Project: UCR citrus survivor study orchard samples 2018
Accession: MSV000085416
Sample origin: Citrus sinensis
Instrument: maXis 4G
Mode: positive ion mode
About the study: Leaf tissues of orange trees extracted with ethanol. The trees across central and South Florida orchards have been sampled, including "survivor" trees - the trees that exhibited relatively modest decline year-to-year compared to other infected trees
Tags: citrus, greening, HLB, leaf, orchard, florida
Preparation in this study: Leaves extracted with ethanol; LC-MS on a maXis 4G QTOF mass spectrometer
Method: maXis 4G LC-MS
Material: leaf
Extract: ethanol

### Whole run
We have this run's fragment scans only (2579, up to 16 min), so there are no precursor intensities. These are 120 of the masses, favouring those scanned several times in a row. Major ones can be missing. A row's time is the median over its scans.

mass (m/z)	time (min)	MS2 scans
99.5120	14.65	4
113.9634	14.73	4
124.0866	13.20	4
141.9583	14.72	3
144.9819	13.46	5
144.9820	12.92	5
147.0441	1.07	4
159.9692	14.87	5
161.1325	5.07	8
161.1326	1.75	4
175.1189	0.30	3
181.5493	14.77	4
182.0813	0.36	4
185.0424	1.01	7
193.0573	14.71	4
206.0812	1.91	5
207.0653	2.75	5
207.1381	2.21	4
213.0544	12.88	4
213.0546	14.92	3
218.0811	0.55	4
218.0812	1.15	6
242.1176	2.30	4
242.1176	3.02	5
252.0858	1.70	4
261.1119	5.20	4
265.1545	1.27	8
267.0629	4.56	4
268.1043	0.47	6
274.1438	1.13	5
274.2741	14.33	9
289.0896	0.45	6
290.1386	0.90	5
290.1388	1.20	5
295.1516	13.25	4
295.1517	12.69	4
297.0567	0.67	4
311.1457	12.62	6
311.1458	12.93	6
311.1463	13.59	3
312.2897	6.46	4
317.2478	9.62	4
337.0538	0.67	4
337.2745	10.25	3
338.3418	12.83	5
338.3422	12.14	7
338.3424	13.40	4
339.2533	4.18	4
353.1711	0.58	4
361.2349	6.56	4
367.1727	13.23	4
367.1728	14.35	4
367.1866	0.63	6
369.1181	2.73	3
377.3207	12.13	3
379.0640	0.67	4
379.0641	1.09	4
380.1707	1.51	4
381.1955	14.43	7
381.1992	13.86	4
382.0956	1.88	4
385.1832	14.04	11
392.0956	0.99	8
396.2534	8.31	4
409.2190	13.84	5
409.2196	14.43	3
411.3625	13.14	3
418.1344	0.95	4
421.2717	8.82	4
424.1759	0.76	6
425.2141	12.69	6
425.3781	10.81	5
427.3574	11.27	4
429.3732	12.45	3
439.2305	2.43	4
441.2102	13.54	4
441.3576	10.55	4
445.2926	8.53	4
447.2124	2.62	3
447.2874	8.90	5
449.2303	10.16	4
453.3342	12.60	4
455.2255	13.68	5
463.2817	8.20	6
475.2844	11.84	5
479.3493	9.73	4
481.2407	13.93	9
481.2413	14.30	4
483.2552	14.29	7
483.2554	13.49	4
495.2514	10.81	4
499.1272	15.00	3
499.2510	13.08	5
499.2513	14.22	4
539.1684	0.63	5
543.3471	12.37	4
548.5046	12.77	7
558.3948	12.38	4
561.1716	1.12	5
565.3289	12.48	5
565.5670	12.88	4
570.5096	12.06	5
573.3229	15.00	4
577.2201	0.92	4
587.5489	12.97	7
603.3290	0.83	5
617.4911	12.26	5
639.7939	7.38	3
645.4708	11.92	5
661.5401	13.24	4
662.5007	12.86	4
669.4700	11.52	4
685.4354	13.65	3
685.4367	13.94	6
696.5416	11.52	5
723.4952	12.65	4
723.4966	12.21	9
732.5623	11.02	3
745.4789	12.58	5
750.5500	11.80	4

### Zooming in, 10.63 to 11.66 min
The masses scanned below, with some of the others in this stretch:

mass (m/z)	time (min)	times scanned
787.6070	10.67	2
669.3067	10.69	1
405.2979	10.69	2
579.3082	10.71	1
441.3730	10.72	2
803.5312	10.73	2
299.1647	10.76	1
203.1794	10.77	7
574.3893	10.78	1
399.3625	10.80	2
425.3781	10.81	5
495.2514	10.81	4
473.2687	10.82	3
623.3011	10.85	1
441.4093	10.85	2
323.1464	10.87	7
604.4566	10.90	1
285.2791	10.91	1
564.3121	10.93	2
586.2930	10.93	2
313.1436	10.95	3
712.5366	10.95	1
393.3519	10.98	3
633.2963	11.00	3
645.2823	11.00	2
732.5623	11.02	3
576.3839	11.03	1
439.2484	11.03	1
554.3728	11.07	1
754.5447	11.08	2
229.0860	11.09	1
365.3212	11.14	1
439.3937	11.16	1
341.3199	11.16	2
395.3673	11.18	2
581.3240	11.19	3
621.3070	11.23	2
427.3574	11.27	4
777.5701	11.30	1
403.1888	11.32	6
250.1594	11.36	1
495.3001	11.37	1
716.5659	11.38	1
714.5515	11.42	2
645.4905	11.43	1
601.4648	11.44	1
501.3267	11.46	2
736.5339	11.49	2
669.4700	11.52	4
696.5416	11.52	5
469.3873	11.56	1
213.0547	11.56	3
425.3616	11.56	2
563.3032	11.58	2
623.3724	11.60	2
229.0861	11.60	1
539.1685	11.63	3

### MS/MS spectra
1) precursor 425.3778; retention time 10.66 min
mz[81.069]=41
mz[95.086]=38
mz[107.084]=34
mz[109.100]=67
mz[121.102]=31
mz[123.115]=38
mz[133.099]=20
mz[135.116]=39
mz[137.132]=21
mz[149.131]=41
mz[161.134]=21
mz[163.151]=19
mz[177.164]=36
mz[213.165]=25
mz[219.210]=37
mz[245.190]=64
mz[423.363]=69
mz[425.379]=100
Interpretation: The ion is C30H49O+. Confidence 1.00.
Structure candidates, most likely first: Lupenone, C=C(C)C1CCC2(C)CCC3(C)C(CCC4C5(C)CCC(=O)C(C)(C)C5CCC43C)C12 as [M+H]+: 0.17; Betulin, C=C(C)C1CCC2(CO)CCC3(C)C(CCC4C5(C)CCC(O)C(C)(C)C5CCC43C)C12 as [M+H-H2O]+: 0.13; Dipterocarpol, CC(C)=CCCC(C)(O)C1CCC2(C)C1CCC1C3(C)CCC(=O)C(C)(C)C3CCC12C as [M+H-H2O]+: 0.07; none of these: 0.63
Peak assignments: 425.379: precursor; 245.190: C17H25O+; 219.210: C16H27+; 177.164: C13H21+; 137.132: C10H17+; 135.116: C10H15+; 121.102: C9H13+; 109.100: C8H13+; 95.086: C7H11+; 81.069: C6H9+

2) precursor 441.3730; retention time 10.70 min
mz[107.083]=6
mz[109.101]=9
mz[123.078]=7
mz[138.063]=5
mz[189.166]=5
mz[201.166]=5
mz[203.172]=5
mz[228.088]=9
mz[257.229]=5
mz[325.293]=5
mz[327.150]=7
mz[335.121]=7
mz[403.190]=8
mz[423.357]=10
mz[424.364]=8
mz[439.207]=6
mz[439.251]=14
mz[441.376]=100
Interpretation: By mass alone: 109.101 C8H13+.

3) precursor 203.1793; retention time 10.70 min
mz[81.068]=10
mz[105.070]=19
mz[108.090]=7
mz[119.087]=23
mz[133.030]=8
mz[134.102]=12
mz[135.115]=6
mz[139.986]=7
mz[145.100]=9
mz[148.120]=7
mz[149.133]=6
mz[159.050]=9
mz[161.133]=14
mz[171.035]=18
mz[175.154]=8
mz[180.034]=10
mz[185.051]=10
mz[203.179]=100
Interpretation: Best ion formula, uncertain: C15H23+.

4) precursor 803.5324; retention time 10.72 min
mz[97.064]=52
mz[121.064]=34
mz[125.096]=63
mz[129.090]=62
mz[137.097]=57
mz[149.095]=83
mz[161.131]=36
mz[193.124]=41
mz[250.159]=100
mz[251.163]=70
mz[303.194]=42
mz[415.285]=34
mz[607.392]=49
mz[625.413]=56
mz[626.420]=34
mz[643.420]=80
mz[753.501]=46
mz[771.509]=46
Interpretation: Neutral losses: CH4O to 771.509. By mass alone: 125.096 C8H13O+.

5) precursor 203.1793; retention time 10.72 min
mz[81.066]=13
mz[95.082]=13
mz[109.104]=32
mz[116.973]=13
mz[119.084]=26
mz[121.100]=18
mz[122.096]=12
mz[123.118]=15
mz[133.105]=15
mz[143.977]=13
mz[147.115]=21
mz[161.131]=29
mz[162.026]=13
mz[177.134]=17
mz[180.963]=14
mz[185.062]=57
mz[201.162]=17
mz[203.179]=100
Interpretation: The ion is C15H23+. Much of the strong signal is not assigned to this ion.

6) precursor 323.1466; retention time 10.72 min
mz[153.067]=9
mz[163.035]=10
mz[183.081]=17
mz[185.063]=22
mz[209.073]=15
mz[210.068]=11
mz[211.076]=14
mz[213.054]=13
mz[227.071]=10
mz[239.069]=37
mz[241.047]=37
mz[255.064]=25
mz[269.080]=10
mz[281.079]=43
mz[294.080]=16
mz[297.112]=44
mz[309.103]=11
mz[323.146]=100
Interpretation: No annotation.

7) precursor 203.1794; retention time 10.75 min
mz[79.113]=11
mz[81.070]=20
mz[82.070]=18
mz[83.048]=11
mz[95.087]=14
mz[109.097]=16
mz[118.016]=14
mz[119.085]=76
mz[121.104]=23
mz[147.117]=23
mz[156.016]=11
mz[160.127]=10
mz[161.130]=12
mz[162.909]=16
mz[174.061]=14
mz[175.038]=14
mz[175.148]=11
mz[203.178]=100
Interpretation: Neutral losses: C2H4 to 175.148, C4H8 to 147.117. By mass alone: 147.117 C11H15+, 119.085 C9H11+, 81.070 C6H9+.

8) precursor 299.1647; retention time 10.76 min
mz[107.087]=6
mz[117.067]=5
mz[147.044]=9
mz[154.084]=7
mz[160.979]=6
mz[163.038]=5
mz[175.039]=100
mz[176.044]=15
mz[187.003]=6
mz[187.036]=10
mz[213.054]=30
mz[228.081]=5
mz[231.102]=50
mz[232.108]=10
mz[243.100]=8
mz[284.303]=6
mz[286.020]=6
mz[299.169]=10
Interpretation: Likely formula C19H22O3 ([M+H]+, ion C19H23O3+). Confidence 0.86.
Structure candidates for C19H22O3 [M+H]+, most likely first: 8-(3',3'-dimethylallyl)-7-(3',3'-dimethylallyloxy)coumarin, CC(C)=CCOc1ccc2ccc(=O)oc2c1CC=C(C)C: 0.34; 7-(3-methylbut-2-enoxy)-6-(3-methylbut-2-enyl)chromen-2-one, CC(C)=CCOc1cc2oc(=O)ccc2cc1CC=C(C)C: 0.07; none of these: 0.59
Peak assignments: 231.102: C14H15O3+; 213.054: C13H9O3+; 175.039: C10H7O3+; 163.038: C9H7O3+; 147.044: C9H7O2+

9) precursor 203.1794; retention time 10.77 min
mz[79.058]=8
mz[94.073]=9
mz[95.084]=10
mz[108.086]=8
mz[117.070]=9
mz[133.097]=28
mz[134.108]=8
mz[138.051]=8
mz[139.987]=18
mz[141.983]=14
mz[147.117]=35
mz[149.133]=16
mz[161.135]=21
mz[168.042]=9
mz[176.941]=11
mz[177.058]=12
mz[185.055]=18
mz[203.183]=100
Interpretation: Neutral losses: C4H8 to 147.117. By mass alone: 149.133 C11H17+, 147.117 C11H15+, 117.070 C9H9+.

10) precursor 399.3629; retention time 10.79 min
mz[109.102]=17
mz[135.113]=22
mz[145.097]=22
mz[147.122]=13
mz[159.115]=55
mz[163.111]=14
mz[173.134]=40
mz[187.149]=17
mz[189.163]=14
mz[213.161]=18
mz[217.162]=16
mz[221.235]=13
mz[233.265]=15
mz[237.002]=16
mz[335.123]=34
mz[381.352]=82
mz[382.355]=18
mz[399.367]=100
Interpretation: Neutral losses: H2O to 381.352. By mass alone: 145.097 C6H13N2O2+.

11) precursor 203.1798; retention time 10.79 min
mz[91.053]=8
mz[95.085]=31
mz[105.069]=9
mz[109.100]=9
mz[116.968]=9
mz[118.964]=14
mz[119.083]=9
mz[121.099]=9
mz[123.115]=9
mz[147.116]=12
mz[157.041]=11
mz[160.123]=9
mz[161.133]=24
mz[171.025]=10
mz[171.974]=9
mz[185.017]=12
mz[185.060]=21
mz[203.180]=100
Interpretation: The ion is C15H23+.

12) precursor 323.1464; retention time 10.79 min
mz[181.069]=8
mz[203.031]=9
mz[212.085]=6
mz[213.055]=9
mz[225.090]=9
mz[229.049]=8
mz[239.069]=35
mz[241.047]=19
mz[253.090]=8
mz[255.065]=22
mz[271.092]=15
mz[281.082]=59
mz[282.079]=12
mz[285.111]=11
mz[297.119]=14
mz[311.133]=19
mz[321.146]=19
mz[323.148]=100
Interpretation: Unassigned.

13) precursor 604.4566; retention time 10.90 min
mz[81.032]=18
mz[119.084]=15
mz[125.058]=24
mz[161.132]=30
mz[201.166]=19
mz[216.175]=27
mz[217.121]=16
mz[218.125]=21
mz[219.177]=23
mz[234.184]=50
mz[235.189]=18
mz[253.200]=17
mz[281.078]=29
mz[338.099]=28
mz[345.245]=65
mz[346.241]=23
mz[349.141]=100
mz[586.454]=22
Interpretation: By mass alone: 161.132 C12H17+.

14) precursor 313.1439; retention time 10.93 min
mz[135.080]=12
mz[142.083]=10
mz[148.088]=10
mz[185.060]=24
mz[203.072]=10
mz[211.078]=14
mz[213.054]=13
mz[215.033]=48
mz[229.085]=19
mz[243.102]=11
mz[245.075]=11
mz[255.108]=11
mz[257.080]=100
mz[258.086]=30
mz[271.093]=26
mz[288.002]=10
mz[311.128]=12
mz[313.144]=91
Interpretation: The ion is C19H21O4+. Possibly formed in the source. Confidence 0.99.
Peak assignments: 313.144: precursor; 257.080: C15H13O4+; 243.102: C15H15O3+; 229.085: C14H13O3+; 213.054: C13H9O3+; 185.060: C12H9O2+; 148.088: C10H12O+•; 135.080: C9H11O+

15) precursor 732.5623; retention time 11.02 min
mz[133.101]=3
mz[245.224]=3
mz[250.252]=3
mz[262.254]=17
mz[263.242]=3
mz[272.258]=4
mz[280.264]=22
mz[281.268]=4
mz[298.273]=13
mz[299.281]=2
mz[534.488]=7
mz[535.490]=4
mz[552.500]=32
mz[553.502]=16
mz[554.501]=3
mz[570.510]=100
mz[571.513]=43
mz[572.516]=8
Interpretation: Likely formula C40H77NO10 ([M+H]+, ion C40H78NO10+). Confidence 0.97.
Peak assignments: 570.510: C34H68NO5+; 552.500: C34H66NO4+; 534.488: C34H64NO3+; 298.273: C18H36NO2+; 280.264: C18H34NO+; 272.258: C16H34NO2+; 262.254: C18H32N+

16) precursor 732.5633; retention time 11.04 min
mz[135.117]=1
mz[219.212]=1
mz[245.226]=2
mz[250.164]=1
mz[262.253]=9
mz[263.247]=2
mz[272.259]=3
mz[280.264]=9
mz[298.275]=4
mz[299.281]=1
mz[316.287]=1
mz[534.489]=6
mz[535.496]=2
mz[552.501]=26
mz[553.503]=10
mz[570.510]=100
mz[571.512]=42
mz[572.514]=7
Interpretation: Likely formula C40H77NO10 ([M+H]+, ion C40H78NO10+). Confidence 0.99.
Peak assignments: 570.510: C34H68NO5+; 552.501: C34H66NO4+; 534.489: C34H64NO3+; 280.264: C18H34NO+; 262.253: C18H32N+

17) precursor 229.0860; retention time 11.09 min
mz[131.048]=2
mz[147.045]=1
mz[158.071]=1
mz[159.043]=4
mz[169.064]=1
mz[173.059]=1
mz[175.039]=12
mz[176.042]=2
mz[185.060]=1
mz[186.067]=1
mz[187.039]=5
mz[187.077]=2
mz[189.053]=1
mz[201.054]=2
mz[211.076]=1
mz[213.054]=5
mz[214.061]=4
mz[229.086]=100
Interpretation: The ion is C14H13O3+. Confidence 1.00. Likely class: Coumarins and derivatives.
Peak assignments: 229.086: precursor; 213.054: C13H9O3+; 211.076: C14H11O2+; 201.054: C12H9O3+; 187.039: C11H7O3+; 185.060: C12H9O2+; 175.039: C10H7O3+; 173.059: C11H9O2+; 169.064: C12H9O+; 147.045: C9H7O2+; 131.048: C9H7O+

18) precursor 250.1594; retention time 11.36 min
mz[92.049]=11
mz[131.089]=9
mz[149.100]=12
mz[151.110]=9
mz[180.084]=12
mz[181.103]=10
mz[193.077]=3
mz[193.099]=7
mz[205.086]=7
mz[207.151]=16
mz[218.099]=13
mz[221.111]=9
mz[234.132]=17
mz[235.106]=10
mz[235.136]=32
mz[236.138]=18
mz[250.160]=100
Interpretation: Best ion formula, uncertain: C18H20N+.

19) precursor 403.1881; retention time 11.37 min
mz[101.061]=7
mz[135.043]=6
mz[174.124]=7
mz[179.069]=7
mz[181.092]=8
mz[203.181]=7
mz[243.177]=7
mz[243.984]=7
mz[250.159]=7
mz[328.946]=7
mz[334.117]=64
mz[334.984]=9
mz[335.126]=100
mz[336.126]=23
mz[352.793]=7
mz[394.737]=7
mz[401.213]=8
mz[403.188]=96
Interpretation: Best ion formula, uncertain: C24H28NaO4+. Confidence 0.58.
Peak assignments: 403.188: precursor; 335.126: C19H20NaO4+; 334.117: C19H19NaO4+•; 179.069: C10H11O3+; 135.043: C8H7O2+

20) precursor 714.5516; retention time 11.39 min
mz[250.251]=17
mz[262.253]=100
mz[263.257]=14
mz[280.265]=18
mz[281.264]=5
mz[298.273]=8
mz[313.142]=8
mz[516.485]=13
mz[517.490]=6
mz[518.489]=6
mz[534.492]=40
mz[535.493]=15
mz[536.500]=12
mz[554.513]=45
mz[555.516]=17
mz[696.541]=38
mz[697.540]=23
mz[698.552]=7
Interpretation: The ion is C40H76NO9+. Another ion of the same compound would help confirm this. Confidence 0.95.
Peak assignments: 696.541: C40H74NO8+; 554.513: C34H68NO4+; 313.142: C19H21O4+; 298.273: C18H36NO2+; 262.253: C18H32N+

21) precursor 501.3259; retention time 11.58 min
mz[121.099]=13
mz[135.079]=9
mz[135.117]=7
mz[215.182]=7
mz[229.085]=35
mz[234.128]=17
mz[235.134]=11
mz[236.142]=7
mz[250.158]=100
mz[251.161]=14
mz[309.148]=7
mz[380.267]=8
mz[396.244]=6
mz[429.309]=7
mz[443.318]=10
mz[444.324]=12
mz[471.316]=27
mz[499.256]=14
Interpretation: Neutral losses: CH2O to 471.316. By mass alone: 135.117 C10H15+.

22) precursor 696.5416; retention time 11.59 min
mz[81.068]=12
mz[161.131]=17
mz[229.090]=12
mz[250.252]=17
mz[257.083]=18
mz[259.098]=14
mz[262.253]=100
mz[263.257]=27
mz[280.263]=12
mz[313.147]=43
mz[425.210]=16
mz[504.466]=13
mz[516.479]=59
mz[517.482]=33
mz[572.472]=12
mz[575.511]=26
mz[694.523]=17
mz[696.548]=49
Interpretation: Likely formula C40H73NO8 ([M+H]+, ion C40H74NO8+).

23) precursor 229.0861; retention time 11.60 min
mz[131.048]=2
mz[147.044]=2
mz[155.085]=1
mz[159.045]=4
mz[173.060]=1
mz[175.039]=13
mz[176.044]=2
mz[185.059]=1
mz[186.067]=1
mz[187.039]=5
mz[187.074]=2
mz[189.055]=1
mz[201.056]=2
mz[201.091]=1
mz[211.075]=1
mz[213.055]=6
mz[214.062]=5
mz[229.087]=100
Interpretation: The ion is C14H13O3+. Confidence 1.00.
Peak assignments: 229.087: precursor; 214.062: C13H10O3+•; 213.055: C13H9O3+; 211.075: C14H11O2+; 201.091: C13H13O2+; 201.056: C12H9O3+; 189.055: C11H9O3+; 187.039: C11H7O3+; 185.059: C12H9O2+; 175.039: C10H7O3+; 173.060: C11H9O2+; 159.045: C10H7O2+; 155.085: C12H11+; 147.044: C9H7O2+; 131.048: C9H7O+

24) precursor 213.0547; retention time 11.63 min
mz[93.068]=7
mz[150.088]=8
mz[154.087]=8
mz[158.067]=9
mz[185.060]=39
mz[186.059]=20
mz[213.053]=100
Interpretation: Best ion formula, uncertain: C13H9O3+.

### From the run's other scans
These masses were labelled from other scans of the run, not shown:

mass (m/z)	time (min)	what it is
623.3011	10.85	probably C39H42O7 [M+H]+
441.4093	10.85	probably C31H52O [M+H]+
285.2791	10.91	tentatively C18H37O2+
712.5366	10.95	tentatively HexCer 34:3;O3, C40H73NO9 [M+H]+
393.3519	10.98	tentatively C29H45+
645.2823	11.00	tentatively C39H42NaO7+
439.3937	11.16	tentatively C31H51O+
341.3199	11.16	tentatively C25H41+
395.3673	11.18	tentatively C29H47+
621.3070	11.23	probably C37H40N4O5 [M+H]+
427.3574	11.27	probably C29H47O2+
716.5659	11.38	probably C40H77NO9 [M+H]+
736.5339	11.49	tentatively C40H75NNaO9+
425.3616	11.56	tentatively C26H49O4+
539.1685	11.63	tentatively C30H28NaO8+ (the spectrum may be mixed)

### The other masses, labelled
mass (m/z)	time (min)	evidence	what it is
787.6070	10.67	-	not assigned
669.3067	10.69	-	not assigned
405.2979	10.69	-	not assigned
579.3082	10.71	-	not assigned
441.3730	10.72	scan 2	not assigned
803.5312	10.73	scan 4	not assigned
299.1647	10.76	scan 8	probably C19H22O3 [M+H]+
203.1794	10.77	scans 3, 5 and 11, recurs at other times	tentatively C15H23+ (perhaps background, or a peak's tail)
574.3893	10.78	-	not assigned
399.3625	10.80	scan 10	not assigned
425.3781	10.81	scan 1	C30H49O+
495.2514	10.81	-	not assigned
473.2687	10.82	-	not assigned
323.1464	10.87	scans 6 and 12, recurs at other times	not assigned (perhaps background, or a peak's tail)
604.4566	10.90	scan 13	not assigned
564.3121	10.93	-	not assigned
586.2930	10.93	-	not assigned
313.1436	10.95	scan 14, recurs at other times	C19H21O4+ (perhaps background, or a peak's tail)
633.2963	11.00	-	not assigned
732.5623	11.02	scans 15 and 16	probably C40H77NO10 [M+H]+
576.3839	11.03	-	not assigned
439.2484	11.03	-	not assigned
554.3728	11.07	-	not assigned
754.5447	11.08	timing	probably [M+Na]+ of the molecule that gives 732.5623 (C40H77NO10)
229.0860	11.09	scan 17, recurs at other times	C14H13O3+ (perhaps background, or a peak's tail)
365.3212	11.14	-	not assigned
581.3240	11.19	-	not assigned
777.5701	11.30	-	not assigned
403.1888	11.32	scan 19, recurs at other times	tentatively C24H28NaO4+ (perhaps background, or a peak's tail)
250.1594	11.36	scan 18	tentatively C18H20N+
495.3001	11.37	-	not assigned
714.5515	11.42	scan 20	probably C40H76NO9+
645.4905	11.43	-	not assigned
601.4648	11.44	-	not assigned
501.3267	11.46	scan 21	not assigned
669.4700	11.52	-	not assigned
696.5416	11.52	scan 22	probably C40H73NO8 [M+H]+
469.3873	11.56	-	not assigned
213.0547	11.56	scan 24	tentatively C13H9O3+
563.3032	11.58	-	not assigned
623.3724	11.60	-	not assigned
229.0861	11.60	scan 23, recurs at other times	C14H13O3+ (perhaps background, or a peak's tail)

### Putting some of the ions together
- At 11.02 min, 2 masses probably come from one molecule, C40H77NO10: 732.5623 [M+H]+ and 754.5447 [M+Na]+.